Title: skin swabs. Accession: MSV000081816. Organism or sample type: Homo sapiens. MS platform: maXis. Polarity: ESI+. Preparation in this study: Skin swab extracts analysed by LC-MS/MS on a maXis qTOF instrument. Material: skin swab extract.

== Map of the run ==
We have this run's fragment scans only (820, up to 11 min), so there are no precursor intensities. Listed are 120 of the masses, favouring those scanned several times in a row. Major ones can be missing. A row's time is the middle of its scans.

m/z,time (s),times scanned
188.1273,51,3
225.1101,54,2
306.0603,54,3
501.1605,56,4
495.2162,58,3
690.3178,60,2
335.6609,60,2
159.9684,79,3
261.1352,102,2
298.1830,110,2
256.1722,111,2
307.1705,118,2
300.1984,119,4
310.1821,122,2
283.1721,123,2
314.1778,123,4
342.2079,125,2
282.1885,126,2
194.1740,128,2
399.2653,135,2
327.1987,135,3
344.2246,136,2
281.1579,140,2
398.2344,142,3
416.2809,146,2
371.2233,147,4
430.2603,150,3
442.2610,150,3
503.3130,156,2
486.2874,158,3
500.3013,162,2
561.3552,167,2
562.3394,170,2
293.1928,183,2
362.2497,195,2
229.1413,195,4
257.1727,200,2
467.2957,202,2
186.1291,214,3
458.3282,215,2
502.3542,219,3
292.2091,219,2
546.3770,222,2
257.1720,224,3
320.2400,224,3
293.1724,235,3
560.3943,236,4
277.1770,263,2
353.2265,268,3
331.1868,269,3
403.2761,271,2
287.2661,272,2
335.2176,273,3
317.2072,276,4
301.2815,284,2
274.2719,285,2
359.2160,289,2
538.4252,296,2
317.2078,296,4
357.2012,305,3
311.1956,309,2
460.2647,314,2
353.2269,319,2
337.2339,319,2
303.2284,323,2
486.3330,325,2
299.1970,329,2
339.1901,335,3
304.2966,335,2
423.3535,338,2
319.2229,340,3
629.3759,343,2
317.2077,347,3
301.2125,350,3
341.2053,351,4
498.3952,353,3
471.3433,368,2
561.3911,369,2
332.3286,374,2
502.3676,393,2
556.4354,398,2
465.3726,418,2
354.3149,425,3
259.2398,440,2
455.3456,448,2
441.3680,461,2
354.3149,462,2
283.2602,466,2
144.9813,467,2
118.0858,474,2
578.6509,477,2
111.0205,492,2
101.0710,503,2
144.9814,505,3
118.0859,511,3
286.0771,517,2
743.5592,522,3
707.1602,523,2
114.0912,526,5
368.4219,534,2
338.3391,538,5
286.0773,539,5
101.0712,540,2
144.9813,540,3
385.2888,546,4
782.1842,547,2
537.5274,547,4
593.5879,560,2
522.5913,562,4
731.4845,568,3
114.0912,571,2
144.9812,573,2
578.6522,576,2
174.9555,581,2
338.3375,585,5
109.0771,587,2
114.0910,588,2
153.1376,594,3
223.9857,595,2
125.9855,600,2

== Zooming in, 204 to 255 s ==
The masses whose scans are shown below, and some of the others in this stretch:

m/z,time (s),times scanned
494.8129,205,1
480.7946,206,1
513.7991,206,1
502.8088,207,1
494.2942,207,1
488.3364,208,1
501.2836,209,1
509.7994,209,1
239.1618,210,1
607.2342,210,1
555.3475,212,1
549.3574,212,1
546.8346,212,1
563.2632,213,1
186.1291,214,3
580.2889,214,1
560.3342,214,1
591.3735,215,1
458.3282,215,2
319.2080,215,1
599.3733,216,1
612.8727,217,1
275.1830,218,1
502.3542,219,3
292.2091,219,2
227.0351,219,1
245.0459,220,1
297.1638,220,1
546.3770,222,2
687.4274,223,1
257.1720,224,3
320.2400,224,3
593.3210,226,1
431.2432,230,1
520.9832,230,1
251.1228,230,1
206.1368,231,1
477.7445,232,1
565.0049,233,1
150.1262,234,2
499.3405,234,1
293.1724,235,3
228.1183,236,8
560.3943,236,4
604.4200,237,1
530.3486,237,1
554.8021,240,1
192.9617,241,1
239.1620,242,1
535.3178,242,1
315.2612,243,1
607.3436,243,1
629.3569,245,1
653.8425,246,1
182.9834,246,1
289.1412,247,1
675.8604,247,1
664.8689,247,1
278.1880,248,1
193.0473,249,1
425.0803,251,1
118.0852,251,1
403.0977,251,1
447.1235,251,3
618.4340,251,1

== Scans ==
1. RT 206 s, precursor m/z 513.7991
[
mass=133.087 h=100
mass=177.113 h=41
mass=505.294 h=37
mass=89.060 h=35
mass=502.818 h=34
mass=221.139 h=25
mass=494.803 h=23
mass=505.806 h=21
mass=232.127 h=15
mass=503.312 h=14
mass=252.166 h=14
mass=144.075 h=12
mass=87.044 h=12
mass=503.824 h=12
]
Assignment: Fragments with one fitting formula: 89.060 C4H9O2+, 87.044 C4H7O2+. Often a marker: 89.060 (polyethylene glycol unit); isomers are possible.

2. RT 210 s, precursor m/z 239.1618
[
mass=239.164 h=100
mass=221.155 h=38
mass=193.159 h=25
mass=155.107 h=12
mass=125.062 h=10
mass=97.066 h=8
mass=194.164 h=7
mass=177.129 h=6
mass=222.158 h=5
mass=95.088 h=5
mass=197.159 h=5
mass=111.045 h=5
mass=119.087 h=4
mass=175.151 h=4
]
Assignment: Tentative composition C14H23O3+.
Peak formulas, by exact mass: 97.066 C6H9O+; 111.045 C6H7O2+; 119.087 C9H11+; 155.107 C9H15O2+ (loss of C5H8O); 177.129 C12H17O+ (loss of C2H6O2); 193.159 C13H21O+ (loss of CH2O2); 221.155 C14H21O2+ (loss of H2O); 239.164 C14H23O3+ (precursor)

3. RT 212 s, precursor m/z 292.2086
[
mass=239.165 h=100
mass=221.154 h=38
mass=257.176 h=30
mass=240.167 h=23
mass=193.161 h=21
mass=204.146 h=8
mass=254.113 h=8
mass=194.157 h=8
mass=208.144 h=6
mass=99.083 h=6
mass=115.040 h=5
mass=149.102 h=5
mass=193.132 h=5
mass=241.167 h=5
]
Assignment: Formula candidates: C14H30NO5+ 0.17.

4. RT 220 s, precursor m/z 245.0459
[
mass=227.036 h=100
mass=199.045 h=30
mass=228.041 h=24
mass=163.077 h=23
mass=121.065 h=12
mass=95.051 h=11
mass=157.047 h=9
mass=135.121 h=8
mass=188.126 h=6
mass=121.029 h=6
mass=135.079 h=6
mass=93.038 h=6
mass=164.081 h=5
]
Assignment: Precursor loses H2O to 227.036. Fragments with one fitting formula: 95.051 C6H7O+.

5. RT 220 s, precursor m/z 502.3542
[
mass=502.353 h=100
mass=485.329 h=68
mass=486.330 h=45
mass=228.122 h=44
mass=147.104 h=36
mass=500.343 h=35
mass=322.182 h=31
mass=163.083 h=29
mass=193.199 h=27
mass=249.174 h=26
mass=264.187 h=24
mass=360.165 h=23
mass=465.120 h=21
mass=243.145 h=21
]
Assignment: Precursor loses NH3 to 485.329.

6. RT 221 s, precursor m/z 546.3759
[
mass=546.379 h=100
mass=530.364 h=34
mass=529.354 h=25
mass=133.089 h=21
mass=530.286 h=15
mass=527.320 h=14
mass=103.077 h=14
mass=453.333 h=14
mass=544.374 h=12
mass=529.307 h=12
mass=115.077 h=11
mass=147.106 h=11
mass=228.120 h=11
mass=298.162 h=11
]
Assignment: Fragments with one fitting formula: 115.077 C6H11O2+, 103.077 C5H11O2+. Formula candidates: C32H52NO6+ 0.09.

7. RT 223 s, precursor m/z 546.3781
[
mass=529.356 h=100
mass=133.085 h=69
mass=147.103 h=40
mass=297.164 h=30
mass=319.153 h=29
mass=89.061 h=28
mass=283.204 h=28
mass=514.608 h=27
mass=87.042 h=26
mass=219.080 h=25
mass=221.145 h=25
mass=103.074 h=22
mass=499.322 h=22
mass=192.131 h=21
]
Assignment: Fragments with one fitting formula: 89.061 C4H9O2+. Often a marker: 89.061 (polyethylene glycol unit); isomers are possible.

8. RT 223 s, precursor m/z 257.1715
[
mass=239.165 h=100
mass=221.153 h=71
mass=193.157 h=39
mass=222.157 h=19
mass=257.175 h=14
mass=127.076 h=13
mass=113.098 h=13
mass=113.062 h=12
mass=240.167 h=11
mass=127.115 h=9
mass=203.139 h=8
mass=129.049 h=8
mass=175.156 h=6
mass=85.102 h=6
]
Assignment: Likely formula C14H24O4 ([M+H]+, ion C14H25O4+). This scan alone may not settle the call.
Peak formulas, by exact mass: 85.102 C6H13+; 127.076 C7H11O2+; 193.157 C13H21O+ (loss of CH2O2 + H2O); 221.153 C14H21O2+ (loss of 2 H2O); 239.165 C14H23O3+ (loss of H2O); 257.175 C14H25O4+ (precursor)

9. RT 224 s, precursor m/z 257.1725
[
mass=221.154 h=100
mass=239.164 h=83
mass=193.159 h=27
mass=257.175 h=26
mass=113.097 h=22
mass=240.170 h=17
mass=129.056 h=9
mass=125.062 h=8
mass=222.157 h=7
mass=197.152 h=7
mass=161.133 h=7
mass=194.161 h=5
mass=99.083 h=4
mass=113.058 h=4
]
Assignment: Composition C14H25O4+; not identified further.
Peak formulas, by exact mass: 113.058 C6H9O2+; 113.097 C7H13O+; 129.056 C6H9O3+; 161.133 C12H17+; 193.159 C13H21O+ (loss of CH2O2 + H2O); 197.152 C12H21O2+ (loss of C2H4O2); 221.154 C14H21O2+ (loss of 2 H2O); 239.164 C14H23O3+ (loss of H2O); 257.175 C14H25O4+ (precursor)

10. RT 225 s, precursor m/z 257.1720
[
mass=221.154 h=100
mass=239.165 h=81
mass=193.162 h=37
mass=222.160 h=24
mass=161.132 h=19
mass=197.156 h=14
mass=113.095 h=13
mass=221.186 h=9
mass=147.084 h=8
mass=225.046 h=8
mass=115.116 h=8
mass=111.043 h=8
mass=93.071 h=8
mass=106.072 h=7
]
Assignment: Likely formula C14H24O4 ([M+H]+, ion C14H25O4+). This scan alone may not settle the call.
Peak formulas, by exact mass: 93.071 C7H9+; 111.043 C6H7O2+; 113.095 C7H13O+; 161.132 C12H17+; 221.154 C14H21O2+ (loss of 2 H2O); 239.165 C14H23O3+ (loss of H2O)

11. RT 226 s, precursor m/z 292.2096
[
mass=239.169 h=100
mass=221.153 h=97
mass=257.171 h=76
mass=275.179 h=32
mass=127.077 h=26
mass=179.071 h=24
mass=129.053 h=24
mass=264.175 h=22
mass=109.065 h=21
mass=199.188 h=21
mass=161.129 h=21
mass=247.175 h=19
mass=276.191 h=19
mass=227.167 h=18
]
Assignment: Precursor loses H2O + NH3 to 257.171.

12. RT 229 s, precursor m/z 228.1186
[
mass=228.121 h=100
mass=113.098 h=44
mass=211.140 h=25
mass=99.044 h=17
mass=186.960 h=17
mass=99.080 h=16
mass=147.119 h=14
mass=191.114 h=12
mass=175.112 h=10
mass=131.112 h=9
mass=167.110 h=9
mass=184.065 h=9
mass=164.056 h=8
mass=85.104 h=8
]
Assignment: Tentative composition C9H19NNaO4+. This ion alone may not settle the call.

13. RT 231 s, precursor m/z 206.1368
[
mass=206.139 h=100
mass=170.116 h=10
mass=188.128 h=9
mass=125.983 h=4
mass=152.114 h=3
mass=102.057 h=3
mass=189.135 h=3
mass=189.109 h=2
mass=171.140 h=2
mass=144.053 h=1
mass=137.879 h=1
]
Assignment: [M+H]+ of C9H19NO4; best candidate, uncertain: Dexpanthenol, CC(C)(CO)C(O)C(=O)NCCCO.
Candidates for C9H19NO4 [M+H]+, with the chance of each: Dexpanthenol, CC(C)(CO)C(O)C(=O)NCCCO (61%); other (39%)
Peak formulas, by exact mass: 170.116 C9H16NO2+ (loss of 2 H2O); 188.128 C9H18NO3+ (loss of H2O); 206.139 C9H20NO4+ (precursor)

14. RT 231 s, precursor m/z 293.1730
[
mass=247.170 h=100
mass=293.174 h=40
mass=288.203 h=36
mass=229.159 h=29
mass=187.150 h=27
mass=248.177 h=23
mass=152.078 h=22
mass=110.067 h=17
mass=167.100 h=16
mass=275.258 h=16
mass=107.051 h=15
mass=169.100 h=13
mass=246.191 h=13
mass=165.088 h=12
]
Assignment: Likely formula C17H24O4 ([M+H]+, ion C17H25O4+). This scan alone may not settle the call.
Peak formulas, by exact mass: 107.051 C7H7O+; 187.150 C14H19+; 229.159 C16H21O+ (loss of CH2O2 + H2O); 247.170 C16H23O2+ (loss of CH2O2); 293.174 C17H25O4+ (precursor)

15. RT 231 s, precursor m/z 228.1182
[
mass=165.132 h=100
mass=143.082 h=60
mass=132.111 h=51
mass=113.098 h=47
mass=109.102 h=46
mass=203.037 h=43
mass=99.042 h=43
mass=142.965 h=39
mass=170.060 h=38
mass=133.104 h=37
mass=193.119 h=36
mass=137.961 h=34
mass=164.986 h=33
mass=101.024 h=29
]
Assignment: Tentative composition C9H19NNaO4+. This ion alone may not settle the call.

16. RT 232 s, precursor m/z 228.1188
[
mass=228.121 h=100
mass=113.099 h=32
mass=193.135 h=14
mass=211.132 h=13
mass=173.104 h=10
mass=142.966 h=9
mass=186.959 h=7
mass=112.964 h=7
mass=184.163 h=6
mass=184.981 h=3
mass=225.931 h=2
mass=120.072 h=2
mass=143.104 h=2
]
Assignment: Tentative composition C9H19NNaO4+. This ion alone may not settle the call.

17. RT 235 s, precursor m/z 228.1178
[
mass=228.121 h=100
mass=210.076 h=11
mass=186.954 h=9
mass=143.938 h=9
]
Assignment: Composition C9H19NNaO4+; not identified further. This ion alone may not settle the call.

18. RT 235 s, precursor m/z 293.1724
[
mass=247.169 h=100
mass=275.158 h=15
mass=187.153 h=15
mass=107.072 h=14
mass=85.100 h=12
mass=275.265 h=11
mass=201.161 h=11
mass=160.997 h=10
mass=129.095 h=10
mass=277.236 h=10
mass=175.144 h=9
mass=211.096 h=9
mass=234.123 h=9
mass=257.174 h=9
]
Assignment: Tentative composition C17H25O4+.
Peak formulas, by exact mass: 85.100 C6H13+; 107.072 C4H11O3+; 201.161 C15H21+ (loss of C2H4O4); 211.096 C11H15O4+ (loss of C6H10); 247.169 C16H23O2+ (loss of CH2O2)

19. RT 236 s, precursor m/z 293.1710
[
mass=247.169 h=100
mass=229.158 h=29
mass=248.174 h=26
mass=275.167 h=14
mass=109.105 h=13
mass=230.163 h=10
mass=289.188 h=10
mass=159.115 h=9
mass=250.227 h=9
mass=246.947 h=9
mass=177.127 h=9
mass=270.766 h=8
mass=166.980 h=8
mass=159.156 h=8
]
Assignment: Likely formula C17H24O4 ([M+H]+, ion C17H25O4+). This scan alone may not settle the call.
Peak formulas, by exact mass: 159.115 C12H15+; 177.127 C12H17O+; 229.158 C16H21O+ (loss of CH2O2 + H2O); 247.169 C16H23O2+ (loss of CH2O2); 275.167 C17H23O3+ (loss of H2O)

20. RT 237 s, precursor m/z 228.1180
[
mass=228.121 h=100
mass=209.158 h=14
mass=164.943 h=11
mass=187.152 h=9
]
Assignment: Composition C9H19NNaO4+; not identified further. This ion alone may not settle the call.

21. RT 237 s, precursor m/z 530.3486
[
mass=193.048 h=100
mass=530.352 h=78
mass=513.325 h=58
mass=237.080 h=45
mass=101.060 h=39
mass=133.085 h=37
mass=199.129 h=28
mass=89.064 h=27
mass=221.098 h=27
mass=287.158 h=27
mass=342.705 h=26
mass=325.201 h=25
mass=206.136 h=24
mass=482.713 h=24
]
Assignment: Precursor loses NH3 to 513.325.

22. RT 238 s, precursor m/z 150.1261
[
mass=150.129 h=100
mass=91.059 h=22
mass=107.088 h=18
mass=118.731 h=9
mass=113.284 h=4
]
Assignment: Composition C10H16N+; not identified further. This scan alone may not settle the call.

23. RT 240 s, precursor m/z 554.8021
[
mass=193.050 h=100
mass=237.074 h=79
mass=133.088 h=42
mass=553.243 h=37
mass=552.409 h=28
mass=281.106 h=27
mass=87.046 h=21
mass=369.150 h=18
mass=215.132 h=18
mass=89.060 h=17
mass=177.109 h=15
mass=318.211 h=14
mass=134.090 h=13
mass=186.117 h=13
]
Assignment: Fragments with one fitting formula: 89.060 C4H9O2+, 87.046 C4H7O2+. Often a marker: 89.060 (polyethylene glycol unit); isomers are possible.

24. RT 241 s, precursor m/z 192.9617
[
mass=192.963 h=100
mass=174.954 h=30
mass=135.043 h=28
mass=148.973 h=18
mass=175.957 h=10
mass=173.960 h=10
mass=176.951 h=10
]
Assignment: Likely inorganic or metal-containing ion.

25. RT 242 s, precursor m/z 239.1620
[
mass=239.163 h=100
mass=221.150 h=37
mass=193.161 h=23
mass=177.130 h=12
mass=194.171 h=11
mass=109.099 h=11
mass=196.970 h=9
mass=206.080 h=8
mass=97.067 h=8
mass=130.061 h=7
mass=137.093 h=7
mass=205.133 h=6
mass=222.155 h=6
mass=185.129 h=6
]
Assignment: Precursor loses H2O to 221.150, 3 H2O to 185.129.

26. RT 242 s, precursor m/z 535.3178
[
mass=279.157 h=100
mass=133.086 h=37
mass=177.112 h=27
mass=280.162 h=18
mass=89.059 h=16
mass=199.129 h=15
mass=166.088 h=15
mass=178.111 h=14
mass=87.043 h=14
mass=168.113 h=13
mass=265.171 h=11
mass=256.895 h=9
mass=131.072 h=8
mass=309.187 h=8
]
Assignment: Fragments with one fitting formula: 89.059 C4H9O2+, 87.043 C4H7O2+. Often a marker: 89.059 (polyethylene glycol unit); isomers are possible.

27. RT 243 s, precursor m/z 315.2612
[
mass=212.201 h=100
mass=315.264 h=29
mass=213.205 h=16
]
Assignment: [M+H]+ of C17H34N2O3; best candidate, uncertain: 2-[3-(decanoylamino)propyl-dimethylazaniumyl]acetate, CCCCCCCCCC(=O)NCCC[N+](C)(C)CC(=O)[O-].
Candidates for C17H34N2O3 [M+H]+, with the chance of each: 2-[3-(decanoylamino)propyl-dimethylazaniumyl]acetate, CCCCCCCCCC(=O)NCCC[N+](C)(C)CC(=O)[O-] (52%); other (48%)
Peak formulas, by exact mass: 212.201 C13H26NO+; 315.264 C17H35N2O3+ (precursor)

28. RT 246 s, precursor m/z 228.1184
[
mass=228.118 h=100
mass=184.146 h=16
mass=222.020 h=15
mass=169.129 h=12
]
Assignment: Composition C9H19NNaO4+; not identified further. This ion alone may not settle the call.

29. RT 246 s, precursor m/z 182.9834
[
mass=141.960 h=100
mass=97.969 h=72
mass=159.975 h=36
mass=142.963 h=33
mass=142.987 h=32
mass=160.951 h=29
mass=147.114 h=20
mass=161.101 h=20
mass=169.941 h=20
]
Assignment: Likely inorganic or metal-containing ion. This scan alone may not settle the call.

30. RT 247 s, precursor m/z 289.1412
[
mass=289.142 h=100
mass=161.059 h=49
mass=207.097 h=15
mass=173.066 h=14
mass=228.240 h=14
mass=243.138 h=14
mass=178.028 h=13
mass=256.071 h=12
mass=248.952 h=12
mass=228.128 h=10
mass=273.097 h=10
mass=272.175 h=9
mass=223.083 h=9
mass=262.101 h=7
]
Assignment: Tentative composition C17H21O4+. This scan alone may not settle the call.

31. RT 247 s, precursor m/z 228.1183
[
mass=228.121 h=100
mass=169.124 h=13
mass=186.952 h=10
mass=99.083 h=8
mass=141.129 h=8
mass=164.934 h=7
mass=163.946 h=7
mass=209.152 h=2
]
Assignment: Tentative composition C9H19NNaO4+. This ion alone may not settle the call.

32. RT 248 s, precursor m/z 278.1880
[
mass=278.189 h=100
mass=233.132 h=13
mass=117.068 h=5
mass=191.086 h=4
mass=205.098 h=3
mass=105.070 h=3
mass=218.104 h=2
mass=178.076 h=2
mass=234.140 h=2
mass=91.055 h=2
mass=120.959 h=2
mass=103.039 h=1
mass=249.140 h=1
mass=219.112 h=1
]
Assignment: Tentative composition C20H24N+. Class: Dibenzocycloheptenes.
Peak formulas, by exact mass: 91.055 C7H7+; 105.070 C8H9+; 117.068 C9H9+; 191.086 C15H11+ (loss of C5H13N); 205.098 C16H13+ (loss of C4H11N); 233.132 C18H17+ (loss of C2H7N); 278.189 C20H24N+ (precursor)

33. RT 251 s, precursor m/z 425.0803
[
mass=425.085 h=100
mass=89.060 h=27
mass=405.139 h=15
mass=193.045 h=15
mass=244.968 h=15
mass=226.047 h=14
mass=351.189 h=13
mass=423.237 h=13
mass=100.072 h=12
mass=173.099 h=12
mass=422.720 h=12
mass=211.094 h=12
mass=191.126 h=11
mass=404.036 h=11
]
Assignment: Tentative composition C20H18NaO9+. This ion alone may not settle the call.

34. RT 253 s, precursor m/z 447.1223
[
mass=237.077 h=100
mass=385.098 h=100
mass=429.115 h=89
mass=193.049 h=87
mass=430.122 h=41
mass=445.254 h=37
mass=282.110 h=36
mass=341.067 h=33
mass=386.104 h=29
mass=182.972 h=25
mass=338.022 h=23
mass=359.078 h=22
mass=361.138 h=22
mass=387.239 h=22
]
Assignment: Precursor loses H2O to 429.115. Formula candidates: C21H23N2O7S+ 0.22.

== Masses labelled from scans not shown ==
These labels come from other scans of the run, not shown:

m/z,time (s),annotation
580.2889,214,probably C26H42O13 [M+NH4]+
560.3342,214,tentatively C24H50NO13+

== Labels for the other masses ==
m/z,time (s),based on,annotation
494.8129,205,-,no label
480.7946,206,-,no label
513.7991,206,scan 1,no label
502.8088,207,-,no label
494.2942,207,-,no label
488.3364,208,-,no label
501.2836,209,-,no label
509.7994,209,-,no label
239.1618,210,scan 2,tentatively C14H23O3+
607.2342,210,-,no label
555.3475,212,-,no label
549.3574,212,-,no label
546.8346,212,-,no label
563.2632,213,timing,probably [M+H]+ of the molecule that gives 580.2889 (C26H42O13)
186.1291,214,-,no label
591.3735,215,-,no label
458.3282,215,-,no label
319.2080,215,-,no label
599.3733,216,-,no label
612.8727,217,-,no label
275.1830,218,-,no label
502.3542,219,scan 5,no label
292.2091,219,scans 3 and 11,no label
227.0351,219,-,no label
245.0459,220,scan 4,no label
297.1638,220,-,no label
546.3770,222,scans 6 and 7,no label
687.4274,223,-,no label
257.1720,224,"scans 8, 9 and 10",probably C14H24O4 [M+H]+
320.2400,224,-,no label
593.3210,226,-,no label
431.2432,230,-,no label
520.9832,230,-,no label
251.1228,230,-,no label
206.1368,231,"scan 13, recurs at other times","tentatively Dexpanthenol, C9H19NO4 [M+H]+ (perhaps background, or a peak's tail)"
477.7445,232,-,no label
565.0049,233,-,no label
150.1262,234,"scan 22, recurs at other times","probably C10H16N+ (perhaps background, or a peak's tail)"
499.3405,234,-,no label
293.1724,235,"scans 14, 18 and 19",probably C17H24O4 [M+H]+
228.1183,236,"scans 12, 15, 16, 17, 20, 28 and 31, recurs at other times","tentatively C9H19NNaO4+ (perhaps background, or a peak's tail)"
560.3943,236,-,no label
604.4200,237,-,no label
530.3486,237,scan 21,no label
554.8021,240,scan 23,no label
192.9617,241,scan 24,probably an inorganic or metal-containing ion
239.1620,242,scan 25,no label
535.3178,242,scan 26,no label
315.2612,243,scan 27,"tentatively 2-[3-(decanoylamino)propyl-dimethylazaniumyl]acetate, C17H34N2O3 [M+H]+, usually a lab contaminant"
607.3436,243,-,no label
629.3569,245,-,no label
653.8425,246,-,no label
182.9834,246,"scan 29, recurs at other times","probably an inorganic or metal-containing ion (perhaps background, or a peak's tail)"
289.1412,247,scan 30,tentatively C17H21O4+
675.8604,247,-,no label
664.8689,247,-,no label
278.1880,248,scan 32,tentatively C20H24N+
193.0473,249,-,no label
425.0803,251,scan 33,tentatively C20H18NaO9+
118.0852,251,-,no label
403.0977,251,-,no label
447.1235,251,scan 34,no label
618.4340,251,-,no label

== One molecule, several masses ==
- At 214 s, 2 masses probably come from one molecule, C26H42O13: 580.2889 [M+NH4]+ and 563.2632 [M+H]+.